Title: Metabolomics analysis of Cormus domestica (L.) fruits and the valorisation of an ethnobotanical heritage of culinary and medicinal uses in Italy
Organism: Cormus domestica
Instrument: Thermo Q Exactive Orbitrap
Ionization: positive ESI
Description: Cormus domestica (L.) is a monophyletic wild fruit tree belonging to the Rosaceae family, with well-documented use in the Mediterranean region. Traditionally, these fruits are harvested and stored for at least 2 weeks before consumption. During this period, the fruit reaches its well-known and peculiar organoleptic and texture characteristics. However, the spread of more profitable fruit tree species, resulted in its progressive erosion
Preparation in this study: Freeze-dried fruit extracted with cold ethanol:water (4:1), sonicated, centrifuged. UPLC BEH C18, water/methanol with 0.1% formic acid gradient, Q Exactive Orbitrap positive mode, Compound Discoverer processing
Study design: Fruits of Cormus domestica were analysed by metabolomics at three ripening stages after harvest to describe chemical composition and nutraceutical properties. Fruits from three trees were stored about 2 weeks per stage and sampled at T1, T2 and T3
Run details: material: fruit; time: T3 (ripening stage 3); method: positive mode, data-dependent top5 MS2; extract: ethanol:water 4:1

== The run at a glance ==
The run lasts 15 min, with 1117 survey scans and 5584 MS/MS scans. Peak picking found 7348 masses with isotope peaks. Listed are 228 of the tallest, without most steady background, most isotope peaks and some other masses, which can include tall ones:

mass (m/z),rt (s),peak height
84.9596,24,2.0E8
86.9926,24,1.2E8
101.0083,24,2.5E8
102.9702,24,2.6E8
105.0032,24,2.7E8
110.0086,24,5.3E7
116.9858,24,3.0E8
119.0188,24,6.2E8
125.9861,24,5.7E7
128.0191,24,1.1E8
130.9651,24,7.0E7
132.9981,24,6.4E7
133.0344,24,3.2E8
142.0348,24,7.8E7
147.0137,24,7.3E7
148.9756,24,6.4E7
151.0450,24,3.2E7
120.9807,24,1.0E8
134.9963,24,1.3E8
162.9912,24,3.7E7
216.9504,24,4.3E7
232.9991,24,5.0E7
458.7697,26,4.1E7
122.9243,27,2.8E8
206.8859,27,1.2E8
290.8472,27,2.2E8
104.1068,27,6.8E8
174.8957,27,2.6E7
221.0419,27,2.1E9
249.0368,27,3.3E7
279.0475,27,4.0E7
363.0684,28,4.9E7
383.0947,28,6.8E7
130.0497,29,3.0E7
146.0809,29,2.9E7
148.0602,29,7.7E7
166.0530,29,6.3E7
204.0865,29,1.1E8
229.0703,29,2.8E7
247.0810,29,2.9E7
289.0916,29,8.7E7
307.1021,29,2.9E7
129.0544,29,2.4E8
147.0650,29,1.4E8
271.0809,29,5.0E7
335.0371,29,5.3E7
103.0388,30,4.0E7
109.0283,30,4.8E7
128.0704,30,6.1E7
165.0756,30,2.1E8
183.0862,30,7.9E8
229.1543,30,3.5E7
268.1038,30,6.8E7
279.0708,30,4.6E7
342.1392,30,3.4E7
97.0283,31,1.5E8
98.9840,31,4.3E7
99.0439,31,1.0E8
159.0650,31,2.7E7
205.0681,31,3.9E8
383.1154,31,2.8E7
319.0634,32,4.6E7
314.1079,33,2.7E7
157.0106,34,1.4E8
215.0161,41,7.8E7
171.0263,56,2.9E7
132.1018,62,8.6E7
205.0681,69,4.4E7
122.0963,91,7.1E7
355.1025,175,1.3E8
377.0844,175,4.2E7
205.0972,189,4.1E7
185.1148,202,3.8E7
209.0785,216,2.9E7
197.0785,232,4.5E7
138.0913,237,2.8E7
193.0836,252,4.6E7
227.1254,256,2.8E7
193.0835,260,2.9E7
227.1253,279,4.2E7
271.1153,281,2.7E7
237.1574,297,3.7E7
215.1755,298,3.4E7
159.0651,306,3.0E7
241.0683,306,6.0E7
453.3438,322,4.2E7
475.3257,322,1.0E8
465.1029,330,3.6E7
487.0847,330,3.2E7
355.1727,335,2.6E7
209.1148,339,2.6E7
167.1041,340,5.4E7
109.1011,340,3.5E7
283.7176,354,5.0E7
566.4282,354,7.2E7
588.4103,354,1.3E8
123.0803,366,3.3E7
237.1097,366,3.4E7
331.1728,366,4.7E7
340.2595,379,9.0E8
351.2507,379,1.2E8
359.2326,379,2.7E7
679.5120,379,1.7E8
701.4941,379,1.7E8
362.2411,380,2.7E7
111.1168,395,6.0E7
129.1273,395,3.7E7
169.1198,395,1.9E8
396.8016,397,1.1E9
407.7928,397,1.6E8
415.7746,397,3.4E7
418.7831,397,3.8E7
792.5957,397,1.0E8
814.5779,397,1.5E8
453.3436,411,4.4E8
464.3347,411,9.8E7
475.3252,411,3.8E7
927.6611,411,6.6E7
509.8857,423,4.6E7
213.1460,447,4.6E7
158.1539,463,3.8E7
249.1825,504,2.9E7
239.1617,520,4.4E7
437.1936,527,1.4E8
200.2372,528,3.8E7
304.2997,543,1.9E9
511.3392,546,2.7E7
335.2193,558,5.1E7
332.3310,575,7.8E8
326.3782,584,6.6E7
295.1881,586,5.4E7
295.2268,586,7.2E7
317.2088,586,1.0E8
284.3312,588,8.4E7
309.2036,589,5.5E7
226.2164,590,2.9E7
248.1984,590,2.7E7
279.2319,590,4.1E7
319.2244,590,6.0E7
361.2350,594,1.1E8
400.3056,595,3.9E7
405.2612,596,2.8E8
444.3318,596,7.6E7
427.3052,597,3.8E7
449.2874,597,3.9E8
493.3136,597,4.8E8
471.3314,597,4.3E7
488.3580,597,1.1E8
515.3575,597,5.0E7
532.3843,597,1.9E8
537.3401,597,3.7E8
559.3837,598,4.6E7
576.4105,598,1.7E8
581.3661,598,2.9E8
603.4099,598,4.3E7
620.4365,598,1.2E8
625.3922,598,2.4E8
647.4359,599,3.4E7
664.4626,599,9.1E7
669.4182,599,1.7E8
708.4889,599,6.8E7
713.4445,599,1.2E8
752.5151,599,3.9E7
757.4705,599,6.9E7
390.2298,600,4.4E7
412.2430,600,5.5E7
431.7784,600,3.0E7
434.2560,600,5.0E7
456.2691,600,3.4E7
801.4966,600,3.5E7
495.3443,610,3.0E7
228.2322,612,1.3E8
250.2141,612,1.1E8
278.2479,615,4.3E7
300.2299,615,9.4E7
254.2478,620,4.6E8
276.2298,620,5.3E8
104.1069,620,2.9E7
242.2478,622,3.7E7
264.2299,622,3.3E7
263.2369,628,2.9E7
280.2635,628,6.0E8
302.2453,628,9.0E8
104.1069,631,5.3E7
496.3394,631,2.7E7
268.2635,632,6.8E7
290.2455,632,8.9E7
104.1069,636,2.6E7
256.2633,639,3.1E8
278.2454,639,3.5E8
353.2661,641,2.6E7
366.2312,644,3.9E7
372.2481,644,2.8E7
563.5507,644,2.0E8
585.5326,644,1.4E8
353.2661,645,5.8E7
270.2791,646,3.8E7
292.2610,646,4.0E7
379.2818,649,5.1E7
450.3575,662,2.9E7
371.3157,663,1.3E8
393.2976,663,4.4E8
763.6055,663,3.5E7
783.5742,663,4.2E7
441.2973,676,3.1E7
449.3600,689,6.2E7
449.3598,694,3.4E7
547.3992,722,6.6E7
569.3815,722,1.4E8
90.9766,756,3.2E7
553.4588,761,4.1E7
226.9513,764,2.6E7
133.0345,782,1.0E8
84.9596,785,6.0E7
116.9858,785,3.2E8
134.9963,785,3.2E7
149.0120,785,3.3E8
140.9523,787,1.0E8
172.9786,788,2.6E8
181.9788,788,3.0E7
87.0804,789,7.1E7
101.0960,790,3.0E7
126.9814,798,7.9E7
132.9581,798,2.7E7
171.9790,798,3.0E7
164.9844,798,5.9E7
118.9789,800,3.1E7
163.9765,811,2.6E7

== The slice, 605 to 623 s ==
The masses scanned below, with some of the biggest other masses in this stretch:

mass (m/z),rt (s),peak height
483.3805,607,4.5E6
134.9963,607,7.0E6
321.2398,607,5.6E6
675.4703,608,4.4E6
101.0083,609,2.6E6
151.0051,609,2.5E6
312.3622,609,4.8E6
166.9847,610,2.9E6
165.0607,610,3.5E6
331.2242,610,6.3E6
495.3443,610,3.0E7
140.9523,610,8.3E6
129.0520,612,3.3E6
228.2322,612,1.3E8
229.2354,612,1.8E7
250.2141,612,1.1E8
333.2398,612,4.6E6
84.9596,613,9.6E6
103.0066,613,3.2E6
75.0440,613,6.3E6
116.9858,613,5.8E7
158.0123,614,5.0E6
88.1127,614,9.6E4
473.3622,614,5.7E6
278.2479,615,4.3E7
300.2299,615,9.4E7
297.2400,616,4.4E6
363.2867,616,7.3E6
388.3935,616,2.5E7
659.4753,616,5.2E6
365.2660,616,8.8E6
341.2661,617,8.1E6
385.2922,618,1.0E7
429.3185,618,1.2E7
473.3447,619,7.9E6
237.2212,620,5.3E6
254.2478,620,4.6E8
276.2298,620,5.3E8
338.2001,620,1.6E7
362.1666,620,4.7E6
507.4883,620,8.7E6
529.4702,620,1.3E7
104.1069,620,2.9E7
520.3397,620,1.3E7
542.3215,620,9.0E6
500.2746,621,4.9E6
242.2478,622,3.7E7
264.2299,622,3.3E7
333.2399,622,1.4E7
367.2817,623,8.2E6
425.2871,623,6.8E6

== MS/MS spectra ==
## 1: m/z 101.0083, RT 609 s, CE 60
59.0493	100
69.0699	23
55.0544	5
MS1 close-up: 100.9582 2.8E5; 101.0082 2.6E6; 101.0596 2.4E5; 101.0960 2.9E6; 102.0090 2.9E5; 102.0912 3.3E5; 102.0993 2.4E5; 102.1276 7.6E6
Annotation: No formula scored well. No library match. The spectrum may be mixed.

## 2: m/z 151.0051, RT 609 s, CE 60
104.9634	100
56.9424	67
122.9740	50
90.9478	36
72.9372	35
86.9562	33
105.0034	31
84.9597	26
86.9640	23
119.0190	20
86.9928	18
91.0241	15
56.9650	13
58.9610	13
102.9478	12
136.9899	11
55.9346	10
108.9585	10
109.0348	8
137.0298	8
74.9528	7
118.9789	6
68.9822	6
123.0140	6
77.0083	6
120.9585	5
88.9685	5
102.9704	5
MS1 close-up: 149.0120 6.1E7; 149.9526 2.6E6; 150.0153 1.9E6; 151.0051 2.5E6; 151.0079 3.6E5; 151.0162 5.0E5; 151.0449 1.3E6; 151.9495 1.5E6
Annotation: Likely inorganic or metal-containing ion. Estimated probability 0.80. The spectrum may be mixed.

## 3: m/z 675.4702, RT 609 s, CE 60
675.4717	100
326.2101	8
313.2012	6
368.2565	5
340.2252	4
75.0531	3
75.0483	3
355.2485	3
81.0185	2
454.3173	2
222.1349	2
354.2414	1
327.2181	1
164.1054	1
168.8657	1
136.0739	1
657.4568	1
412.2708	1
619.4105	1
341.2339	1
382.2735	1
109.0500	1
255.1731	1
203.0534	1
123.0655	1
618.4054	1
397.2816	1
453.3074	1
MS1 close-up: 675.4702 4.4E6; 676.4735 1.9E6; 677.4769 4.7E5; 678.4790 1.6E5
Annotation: Fragments with one fitting formula: 123.0655 C4H11O4+, 109.0500 C3H9O4+. No formula scored well. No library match.

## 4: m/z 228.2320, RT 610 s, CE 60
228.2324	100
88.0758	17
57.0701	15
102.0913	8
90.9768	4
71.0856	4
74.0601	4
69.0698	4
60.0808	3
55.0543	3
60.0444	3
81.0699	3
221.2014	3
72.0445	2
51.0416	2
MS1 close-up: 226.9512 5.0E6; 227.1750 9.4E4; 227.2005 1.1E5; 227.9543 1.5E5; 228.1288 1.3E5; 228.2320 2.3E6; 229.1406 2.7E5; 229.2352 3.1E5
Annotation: Likely Tetradecanamide, CCCCCCCCCCCCCC(N)=O or a close isomer (C14H29NO, [M+H]+). Estimated probability 0.88. Class: Fatty Acyls.
Peak assignments: m/z 228.2324 C14H30NO+ precursor; m/z 102.0913 C5H12NO+; m/z 88.0758 C4H10NO+; m/z 81.0699 C6H9+; m/z 74.0601 C3H8NO+; m/z 72.0445 C3H6NO+; m/z 71.0856 C5H11+; m/z 69.0698 C5H9+; m/z 60.0808 C3H10N+; m/z 60.0444 C2H6NO+; m/z 57.0701 C4H9+; m/z 55.0543 C4H7+

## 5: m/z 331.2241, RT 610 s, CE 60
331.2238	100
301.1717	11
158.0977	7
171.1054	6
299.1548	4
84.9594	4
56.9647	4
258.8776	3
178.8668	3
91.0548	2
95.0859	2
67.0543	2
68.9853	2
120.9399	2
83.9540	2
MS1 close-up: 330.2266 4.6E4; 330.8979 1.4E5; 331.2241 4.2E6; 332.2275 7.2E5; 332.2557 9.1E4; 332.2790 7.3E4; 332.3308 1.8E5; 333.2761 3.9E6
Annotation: Ion formula C19H32NaO3+; adduct and structure open. This ion alone may not settle the call.

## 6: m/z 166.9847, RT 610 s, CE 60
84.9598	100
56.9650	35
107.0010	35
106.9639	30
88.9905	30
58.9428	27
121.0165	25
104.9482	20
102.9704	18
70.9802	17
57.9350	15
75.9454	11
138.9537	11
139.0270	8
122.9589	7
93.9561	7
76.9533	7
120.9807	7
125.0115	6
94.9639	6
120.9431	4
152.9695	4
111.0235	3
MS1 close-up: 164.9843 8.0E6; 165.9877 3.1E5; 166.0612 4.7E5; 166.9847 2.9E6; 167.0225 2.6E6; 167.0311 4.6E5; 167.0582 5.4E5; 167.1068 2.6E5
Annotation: Likely inorganic or metal-containing ion. Estimated probability 0.80. The spectrum may be mixed.

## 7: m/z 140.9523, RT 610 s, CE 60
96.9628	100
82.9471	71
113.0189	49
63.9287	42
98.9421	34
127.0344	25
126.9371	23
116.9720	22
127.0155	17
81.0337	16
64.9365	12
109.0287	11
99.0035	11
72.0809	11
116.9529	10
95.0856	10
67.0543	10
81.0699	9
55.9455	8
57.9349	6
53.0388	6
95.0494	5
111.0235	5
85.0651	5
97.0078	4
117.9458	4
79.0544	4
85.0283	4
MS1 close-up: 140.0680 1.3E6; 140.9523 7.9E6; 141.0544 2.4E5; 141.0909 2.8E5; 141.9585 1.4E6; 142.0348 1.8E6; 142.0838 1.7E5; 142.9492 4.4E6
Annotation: Neutral losses: C2H2O to 98.9421, CO2 to 96.9628. No formula scored well. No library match.

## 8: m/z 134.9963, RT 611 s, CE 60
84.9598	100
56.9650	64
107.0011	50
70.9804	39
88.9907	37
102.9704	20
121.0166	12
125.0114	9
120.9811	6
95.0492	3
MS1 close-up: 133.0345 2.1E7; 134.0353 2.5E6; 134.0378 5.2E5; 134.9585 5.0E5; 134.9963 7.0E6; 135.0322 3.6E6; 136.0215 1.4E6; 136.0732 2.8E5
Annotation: Reads as calcium adduct ion (CaC2H7O4+). Estimated probability 0.78.

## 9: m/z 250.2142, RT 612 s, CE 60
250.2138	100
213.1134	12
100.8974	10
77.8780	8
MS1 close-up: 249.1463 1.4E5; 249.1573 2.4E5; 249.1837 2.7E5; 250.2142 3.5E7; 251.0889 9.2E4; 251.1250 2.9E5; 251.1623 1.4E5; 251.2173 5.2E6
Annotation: Comes out with scan 4, and the two masses fit one molecule, C14H29NO, as [M+H]+ there and [M+Na]+ here. So this ion is probably C14H29NNaO+.

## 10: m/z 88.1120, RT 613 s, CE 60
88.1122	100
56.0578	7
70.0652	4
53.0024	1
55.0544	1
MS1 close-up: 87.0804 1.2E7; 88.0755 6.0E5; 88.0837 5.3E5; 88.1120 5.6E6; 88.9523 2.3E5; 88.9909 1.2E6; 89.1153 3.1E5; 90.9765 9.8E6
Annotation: Best ion formula, uncertain: C5H14N+.

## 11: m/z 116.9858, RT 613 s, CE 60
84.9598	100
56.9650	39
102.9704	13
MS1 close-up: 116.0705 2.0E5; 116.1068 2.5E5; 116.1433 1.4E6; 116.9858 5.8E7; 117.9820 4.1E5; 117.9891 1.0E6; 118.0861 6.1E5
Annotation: Likely inorganic or metal-containing ion. Estimated probability 0.80.

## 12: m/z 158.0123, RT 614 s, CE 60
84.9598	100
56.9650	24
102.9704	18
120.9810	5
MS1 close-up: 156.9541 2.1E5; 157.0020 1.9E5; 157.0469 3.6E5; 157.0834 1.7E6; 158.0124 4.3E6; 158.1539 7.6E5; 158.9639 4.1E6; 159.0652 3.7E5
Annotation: Likely inorganic or metal-containing ion. Estimated probability 0.80.

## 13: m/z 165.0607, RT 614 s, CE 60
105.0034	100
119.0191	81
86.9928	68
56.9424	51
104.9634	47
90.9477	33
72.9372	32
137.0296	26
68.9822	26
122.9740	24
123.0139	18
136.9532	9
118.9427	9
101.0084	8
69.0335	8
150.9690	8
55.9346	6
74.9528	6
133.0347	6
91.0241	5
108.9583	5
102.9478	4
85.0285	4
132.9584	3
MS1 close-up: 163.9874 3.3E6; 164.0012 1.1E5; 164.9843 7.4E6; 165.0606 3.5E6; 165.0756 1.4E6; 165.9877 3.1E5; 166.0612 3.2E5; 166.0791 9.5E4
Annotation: Reads as magnesium adduct ion (MgC4H13O5+). Estimated probability 0.82. The spectrum may be mixed.

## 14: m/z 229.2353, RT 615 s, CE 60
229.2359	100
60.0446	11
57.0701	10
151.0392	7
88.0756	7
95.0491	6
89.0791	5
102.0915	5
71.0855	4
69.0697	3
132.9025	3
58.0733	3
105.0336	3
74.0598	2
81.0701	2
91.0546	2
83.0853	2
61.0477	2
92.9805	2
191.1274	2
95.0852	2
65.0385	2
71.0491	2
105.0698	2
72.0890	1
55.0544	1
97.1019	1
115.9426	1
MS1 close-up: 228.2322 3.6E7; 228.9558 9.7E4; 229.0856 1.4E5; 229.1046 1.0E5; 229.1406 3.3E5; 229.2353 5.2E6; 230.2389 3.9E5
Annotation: Likely Tetradecanamide, CCCCCCCCCCCCCC(N)=O or a close isomer (C14H29NO, [M+H]+). Estimated probability 0.87. Class: Fatty Acyls. The selected precursor is its M+1 isotope peak.

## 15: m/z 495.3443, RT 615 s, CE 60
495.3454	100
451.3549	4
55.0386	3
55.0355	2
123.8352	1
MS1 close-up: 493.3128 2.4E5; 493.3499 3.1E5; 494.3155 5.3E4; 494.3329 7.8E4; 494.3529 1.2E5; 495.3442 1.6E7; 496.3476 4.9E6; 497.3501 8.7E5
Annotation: Ion formula C30H48NaO4+; adduct and structure open. A better scan would help confirm this.

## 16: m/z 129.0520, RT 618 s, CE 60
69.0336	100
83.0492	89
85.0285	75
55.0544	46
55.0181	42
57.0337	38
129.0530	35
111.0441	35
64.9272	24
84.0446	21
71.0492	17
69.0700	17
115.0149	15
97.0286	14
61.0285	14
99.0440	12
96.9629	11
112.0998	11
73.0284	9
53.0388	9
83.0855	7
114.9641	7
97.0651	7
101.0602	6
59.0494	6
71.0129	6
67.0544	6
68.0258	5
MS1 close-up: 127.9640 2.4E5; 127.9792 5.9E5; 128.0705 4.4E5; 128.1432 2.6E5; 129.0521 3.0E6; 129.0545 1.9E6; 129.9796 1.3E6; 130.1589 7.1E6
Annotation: Ion formula C4H10NaO3+; adduct and structure open. A better scan would help confirm this.

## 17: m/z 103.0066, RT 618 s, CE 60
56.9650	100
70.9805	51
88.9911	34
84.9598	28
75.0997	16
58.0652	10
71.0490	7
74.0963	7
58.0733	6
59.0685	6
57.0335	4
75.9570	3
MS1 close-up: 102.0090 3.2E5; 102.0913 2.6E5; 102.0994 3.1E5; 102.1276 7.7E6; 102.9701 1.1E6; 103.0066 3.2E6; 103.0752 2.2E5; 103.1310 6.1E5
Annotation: Reads as calcium adduct ion (CaC2H7O2+). Estimated probability 0.87.

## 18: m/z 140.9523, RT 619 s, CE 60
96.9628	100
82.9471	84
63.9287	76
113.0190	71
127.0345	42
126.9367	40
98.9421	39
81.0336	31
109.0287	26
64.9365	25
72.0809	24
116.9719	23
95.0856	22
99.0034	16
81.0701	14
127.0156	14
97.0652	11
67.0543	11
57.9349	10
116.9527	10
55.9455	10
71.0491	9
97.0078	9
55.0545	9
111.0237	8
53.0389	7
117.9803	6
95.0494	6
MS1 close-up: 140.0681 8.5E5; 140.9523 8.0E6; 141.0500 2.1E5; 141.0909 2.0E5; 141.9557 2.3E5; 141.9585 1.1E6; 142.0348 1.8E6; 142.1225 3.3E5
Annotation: Neutral losses: C2H2O to 98.9421, CO2 to 96.9628. No formula scored well. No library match.

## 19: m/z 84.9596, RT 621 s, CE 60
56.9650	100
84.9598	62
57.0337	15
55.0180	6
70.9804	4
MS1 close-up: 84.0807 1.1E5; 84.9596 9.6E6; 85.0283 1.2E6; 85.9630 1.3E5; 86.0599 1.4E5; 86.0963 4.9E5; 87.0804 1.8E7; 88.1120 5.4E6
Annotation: Likely inorganic or metal-containing ion. Estimated probability 0.80.

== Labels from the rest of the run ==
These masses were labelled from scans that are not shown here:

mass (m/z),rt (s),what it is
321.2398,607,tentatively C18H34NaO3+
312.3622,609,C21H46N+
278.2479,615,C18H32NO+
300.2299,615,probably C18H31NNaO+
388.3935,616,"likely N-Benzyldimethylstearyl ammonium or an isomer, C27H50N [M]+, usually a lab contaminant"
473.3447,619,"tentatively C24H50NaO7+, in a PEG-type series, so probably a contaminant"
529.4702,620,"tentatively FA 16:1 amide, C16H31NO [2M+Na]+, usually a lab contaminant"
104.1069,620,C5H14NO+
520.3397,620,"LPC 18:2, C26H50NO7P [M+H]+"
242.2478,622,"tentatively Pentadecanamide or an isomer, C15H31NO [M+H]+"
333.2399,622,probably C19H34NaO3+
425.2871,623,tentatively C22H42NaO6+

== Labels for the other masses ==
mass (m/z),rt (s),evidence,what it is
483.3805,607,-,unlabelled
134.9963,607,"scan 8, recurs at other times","probably a calcium adduct ion (perhaps background, or a peak's tail)"
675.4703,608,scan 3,unlabelled
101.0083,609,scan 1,unlabelled
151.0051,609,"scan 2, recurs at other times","probably an inorganic or metal-containing ion (perhaps background, or a peak's tail)"
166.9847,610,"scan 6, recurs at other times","probably an inorganic or metal-containing ion (perhaps background, or a peak's tail)"
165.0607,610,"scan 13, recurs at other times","probably a magnesium adduct ion (perhaps background, or a peak's tail)"
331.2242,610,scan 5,probably C19H32NaO3+
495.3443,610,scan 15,probably C30H48NaO4+
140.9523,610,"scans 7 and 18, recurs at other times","unlabelled (perhaps background, or a peak's tail)"
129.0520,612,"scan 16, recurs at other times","probably C4H10NaO3+ (perhaps background, or a peak's tail)"
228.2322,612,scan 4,"likely Tetradecanamide or an isomer, C14H29NO [M+H]+, usually a lab contaminant"
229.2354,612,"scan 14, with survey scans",probably an isotope peak of 228.2322
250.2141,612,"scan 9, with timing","probably [M+Na]+ of the molecule that gives 228.2322 (likely Tetradecanamide or an isomer), usually a lab contaminant"
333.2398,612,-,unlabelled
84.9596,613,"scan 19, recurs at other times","probably an inorganic or metal-containing ion (perhaps background, or a peak's tail)"
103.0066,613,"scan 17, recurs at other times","probably a calcium adduct ion (perhaps background, or a peak's tail)"
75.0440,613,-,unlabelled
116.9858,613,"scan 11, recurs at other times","probably an inorganic or metal-containing ion (perhaps background, or a peak's tail)"
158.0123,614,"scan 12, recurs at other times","probably an inorganic or metal-containing ion (perhaps background, or a peak's tail)"
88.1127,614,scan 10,tentatively C5H14N+
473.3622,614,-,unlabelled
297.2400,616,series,"likely an ethoxylated polymer, one of a series 44.026 Da apart in neutral mass"
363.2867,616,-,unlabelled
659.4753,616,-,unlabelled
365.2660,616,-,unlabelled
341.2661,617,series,"likely an ethoxylated polymer, one of a series 44.026 Da apart in neutral mass"
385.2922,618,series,"likely an ethoxylated polymer, one of a series 44.026 Da apart in neutral mass"
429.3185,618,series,"likely an ethoxylated polymer, one of a series 44.026 Da apart in neutral mass"
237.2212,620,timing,"probably [M+H-NH3]+ of the molecule that gives 529.4702 (tentatively FA 16:1 amide), usually a lab contaminant"
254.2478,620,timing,"probably [M+H]+ of the molecule that gives 529.4702 (tentatively FA 16:1 amide), usually a lab contaminant"
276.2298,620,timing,"probably [M+Na]+ of the molecule that gives 529.4702 (tentatively FA 16:1 amide), usually a lab contaminant"
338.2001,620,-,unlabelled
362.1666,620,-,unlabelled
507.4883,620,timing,"probably [2M+H]+ of the molecule that gives 529.4702 (tentatively FA 16:1 amide), usually a lab contaminant"
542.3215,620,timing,probably [M+Na]+ of the molecule that gives 520.3397 (LPC 18:2)
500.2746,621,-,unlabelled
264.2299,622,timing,probably [M+Na]+ of the molecule that gives 242.2478 (tentatively Pentadecanamide or an isomer)
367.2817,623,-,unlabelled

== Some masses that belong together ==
- At 612 s, 2 masses probably come from one molecule, likely Tetradecanamide or an isomer (C14H29NO), usually a lab contaminant: 228.2322 [M+H]+ and 250.2141 [M+Na]+.
- At 620 s, 5 masses probably come from one molecule, tentatively FA 16:1 amide (C16H31NO), usually a lab contaminant: 529.4702 [2M+Na]+, 254.2478 [M+H]+, 276.2298 [M+Na]+, 507.4883 [2M+H]+ and 237.2212 [M+H-NH3]+.
- At 620 s, 2 masses probably come from one molecule, LPC 18:2 (C26H50NO7P): 520.3397 [M+H]+ and 542.3215 [M+Na]+.
- At 622 s, 2 masses probably come from one molecule, tentatively Pentadecanamide or an isomer (C15H31NO): 242.2478 [M+H]+ and 264.2299 [M+Na]+.